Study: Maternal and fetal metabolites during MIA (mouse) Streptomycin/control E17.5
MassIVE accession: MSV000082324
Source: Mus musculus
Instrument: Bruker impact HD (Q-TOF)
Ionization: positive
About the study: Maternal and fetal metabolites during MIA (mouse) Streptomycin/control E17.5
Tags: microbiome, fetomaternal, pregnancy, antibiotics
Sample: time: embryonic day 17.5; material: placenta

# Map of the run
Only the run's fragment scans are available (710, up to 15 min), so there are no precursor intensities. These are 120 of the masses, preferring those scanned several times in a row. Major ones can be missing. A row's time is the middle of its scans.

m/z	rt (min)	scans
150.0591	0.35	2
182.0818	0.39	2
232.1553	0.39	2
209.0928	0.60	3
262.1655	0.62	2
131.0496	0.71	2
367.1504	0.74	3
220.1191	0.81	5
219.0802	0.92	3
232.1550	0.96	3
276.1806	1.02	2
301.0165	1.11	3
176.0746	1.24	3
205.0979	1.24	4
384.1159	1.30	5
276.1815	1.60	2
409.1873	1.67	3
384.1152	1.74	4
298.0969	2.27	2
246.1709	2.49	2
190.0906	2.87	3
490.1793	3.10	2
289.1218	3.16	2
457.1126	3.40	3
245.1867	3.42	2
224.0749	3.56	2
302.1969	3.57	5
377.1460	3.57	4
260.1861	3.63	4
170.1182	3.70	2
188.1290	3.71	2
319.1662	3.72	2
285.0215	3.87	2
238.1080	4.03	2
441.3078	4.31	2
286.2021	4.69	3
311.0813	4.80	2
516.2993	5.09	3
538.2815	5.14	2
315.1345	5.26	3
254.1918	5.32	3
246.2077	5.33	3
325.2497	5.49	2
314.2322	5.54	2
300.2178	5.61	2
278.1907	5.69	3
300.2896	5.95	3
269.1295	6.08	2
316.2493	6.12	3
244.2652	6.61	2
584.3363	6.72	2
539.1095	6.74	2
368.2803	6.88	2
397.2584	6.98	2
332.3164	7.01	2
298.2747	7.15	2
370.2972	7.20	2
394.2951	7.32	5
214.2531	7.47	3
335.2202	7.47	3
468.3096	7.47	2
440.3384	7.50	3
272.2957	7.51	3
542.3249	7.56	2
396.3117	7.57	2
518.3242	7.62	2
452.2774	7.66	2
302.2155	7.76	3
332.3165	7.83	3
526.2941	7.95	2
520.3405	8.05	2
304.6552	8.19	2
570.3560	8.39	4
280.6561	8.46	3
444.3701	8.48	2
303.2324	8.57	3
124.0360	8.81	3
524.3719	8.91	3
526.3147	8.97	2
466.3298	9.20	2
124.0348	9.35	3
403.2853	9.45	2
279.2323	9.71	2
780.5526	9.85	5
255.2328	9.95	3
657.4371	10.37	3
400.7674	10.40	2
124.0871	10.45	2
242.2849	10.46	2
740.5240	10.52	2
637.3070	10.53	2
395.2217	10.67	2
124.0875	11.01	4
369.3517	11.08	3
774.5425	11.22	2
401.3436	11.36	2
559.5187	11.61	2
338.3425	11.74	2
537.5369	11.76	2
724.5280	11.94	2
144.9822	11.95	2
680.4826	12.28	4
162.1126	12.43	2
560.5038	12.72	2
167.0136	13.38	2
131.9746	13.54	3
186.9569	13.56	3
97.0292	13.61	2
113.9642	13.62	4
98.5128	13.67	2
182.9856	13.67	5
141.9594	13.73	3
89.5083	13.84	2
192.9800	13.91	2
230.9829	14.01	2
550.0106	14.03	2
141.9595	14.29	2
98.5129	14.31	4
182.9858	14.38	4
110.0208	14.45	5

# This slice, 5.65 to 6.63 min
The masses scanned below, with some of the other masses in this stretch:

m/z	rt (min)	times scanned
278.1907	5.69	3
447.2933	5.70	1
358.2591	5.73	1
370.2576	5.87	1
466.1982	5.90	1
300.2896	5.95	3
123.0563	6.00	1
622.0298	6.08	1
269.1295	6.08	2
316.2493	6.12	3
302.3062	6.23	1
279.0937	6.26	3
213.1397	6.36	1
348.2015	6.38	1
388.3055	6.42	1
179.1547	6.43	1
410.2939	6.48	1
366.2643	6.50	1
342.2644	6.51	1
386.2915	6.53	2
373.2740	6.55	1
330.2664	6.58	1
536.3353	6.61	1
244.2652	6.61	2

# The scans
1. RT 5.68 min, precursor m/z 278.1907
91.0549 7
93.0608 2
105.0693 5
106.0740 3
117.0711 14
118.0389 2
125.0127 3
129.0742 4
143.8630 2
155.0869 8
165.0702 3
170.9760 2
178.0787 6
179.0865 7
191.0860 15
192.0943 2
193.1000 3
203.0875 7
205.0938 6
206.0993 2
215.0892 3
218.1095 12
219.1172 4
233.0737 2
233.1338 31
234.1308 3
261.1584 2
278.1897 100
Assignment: Neutral losses: C2H7N to 233.1338, C3H9N to 219.1172. By mass alone: 155.0869 C12H11+, 91.0549 C7H7+. Often a marker: 91.0549 (benzyl or tropylium); isomers are possible.

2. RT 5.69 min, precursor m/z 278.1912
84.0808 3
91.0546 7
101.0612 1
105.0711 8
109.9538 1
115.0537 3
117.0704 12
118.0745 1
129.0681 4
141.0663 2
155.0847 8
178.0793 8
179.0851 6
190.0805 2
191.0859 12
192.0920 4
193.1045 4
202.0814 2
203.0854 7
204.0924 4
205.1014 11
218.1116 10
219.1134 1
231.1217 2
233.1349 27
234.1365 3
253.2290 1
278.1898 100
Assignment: Neutral losses: C2H7N to 233.1349. By mass alone: 117.0704 C9H9+, 91.0546 C7H7+, 84.0808 C5H10N+. Often a marker: 91.0546 (benzyl or tropylium); isomers are possible.

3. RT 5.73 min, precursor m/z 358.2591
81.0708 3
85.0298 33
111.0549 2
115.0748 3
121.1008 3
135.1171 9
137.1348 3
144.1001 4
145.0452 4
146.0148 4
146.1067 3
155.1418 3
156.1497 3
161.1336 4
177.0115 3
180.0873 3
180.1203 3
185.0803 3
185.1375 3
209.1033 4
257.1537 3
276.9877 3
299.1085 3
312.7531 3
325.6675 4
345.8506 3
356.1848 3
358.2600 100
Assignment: Ion formula probably C19H36NO5+. A better scan would help confirm this.
Fragment ions: 81.0708 = C6H9+ | 85.0298 = C4H5O2+ | 135.1171 = C10H15+ | 161.1336 = C12H17+ | 180.0873 = C6H14NO5+ | 358.2600 = C19H36NO5+ (precursor)

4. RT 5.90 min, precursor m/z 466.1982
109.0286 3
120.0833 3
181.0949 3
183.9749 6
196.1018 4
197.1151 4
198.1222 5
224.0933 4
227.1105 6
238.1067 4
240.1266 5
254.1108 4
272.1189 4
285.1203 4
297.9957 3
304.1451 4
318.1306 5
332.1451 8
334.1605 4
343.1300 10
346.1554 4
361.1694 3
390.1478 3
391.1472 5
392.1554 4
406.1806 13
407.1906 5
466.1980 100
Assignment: Ion formula probably C25H28N3O6+.

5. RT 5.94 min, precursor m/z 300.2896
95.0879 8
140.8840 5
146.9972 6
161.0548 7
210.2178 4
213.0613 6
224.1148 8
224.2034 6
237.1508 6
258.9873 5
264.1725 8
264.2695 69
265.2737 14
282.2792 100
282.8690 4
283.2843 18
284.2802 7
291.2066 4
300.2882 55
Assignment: Neutral losses: H2O to 282.2792, 2 H2O to 264.2695.

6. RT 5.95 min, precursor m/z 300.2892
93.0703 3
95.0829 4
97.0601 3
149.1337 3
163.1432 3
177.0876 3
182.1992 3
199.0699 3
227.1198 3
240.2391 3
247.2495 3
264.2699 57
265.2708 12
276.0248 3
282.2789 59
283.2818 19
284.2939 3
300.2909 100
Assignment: Composition C18H38NO2+; not identified further. A better scan would help confirm this.

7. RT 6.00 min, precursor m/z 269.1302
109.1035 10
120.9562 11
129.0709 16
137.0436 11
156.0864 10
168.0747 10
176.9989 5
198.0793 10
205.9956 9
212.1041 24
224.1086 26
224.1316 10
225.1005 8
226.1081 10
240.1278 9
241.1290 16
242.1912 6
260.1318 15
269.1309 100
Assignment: Ion formula probably C16H17N2O2+. A better scan would help confirm this.

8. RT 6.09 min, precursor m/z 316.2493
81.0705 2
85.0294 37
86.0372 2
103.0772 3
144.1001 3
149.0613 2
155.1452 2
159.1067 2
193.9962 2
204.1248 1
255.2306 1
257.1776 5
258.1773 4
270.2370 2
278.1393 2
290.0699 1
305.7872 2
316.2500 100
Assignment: Composition C17H34NO4+; not identified further. A better scan would help confirm this.
Fragment ions: 81.0705 = C6H9+ | 85.0294 = C4H5O2+ | 149.0613 = C9H9O2+ | 204.1248 = C9H18NO4+ | 316.2500 = C17H34NO4+ (precursor)

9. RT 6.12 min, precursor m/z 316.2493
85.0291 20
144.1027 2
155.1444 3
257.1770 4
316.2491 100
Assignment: Lipid: CAR 10:0 (C17H33NO4, [M+H]+).
Fragment ions: 85.0291 = C4H5O2+ | 144.1027 = C7H14NO2+ | 155.1444 = C10H19O+ | 257.1770 = C14H25O4+ (loss of C3H9N) | 316.2491 = C17H34NO4+ (precursor)

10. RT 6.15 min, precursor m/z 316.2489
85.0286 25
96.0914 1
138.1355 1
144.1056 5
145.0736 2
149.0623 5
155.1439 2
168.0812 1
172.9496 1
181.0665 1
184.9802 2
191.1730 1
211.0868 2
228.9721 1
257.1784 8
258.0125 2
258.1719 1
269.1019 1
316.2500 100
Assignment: Composition C17H34NO4+; not identified further. A better scan would help confirm this.
Fragment ions: 85.0286 = C4H5O2+ | 155.1439 = C10H19O+ | 258.1719 = C13H24NO4+ (loss of C4H10) | 316.2500 = C17H34NO4+ (precursor)

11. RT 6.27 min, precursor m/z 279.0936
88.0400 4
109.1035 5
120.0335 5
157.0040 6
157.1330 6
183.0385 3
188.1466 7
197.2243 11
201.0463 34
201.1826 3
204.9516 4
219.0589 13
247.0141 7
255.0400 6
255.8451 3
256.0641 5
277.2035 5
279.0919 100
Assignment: Neutral losses: C6H6 to 201.0463. By mass alone: 88.0400 C3H6NO2+.

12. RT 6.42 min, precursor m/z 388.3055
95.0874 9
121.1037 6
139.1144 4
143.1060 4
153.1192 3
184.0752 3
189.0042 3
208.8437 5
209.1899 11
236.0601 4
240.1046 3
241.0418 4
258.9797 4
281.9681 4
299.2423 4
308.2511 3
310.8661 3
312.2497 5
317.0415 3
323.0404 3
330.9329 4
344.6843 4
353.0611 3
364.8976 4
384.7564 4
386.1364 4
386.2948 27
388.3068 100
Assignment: Ion formula probably C21H42NO5+. A better scan would help confirm this.

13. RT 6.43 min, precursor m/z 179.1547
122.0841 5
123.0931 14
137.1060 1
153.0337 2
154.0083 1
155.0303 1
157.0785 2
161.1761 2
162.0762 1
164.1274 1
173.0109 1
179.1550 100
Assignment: Composition C11H19N2+; not identified further. Another ion of the same compound would help confirm this.
Fragment ions: 122.0841 = C7H10N2+• | 123.0931 = C7H11N2+ (loss of C4H8) | 179.1550 = C11H19N2+ (precursor)

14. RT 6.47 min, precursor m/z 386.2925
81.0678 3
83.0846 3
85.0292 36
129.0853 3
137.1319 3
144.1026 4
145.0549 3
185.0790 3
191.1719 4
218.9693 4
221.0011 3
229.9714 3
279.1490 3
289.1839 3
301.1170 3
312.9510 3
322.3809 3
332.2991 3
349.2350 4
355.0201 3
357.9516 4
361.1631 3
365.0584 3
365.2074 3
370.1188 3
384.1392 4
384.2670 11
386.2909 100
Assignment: Level 3: CAR 14:1;O | C21H39NO5 | [M+H]+.
Fragment ions: 85.0292 = C4H5O2+ | 144.1026 = C7H14NO2+ | 386.2909 = C21H40NO5+ (precursor)

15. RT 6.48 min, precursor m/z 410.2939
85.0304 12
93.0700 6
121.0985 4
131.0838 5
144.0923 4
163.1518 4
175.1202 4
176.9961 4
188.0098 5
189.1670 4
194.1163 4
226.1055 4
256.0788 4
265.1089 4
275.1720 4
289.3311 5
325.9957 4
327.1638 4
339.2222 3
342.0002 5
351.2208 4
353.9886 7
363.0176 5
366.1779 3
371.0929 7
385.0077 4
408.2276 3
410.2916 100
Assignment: Neutral losses: C3H9N to 351.2208. By mass alone: 93.0700 C7H9+.

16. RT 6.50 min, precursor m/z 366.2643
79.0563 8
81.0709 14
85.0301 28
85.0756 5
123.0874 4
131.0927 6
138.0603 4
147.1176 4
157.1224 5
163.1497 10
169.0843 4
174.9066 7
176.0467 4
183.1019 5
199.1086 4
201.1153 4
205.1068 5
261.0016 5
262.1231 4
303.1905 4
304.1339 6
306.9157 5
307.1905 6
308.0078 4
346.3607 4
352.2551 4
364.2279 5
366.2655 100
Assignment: Ion formula probably C21H36NO4+.

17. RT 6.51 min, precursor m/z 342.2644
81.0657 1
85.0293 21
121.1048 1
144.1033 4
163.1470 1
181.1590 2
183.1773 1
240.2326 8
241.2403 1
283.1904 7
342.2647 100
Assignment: [M+H]+ of CAR 12:1, C19H35NO4 (rule-based lipid annotation). The chain is known only by its carbons and double bonds.
Fragment ions: 85.0293 = C4H5O2+ | 144.1033 = C7H14NO2+ | 181.1590 = C12H21O+ | 240.2326 = C15H30NO+ | 342.2647 = C19H36NO4+ (precursor)

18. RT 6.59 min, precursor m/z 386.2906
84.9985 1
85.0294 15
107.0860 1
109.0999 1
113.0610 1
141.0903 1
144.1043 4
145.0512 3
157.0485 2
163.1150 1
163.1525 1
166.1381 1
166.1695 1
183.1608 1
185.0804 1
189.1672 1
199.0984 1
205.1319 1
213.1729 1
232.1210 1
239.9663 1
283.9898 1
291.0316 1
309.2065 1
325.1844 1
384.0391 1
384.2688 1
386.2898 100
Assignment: Ion formula probably C21H40NO5+. Class: Fatty Acyls.
Fragment ions: 85.0294 = C4H5O2+ | 107.0860 = C8H11+ | 113.0610 = C6H9O2+ | 145.0512 = C6H9O4+ | 199.0984 = C10H15O4+ | 309.2065 = C18H29O4+ | 386.2898 = C21H40NO5+ (precursor)

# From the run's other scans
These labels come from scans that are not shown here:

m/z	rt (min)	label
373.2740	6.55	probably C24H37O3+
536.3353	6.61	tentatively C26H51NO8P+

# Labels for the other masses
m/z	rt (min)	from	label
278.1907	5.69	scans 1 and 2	unassigned
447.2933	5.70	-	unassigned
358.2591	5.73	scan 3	tentatively C19H36NO5+
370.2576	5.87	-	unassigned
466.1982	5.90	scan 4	tentatively C25H28N3O6+
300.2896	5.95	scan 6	probably C18H38NO2+
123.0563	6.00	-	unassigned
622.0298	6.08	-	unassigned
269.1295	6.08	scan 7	tentatively C16H17N2O2+
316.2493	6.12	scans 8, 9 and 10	CAR 10:0, C17H33NO4 [M+H]+
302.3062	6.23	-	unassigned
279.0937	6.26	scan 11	unassigned
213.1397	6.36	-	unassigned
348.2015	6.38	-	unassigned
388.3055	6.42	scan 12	tentatively C21H42NO5+
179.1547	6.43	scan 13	probably C11H19N2+
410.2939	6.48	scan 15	unassigned
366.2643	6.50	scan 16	tentatively C21H36NO4+
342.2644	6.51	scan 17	CAR 12:1, C19H35NO4 [M+H]+
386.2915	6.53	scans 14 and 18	CAR 14:1;O, C21H39NO5 [M+H]+
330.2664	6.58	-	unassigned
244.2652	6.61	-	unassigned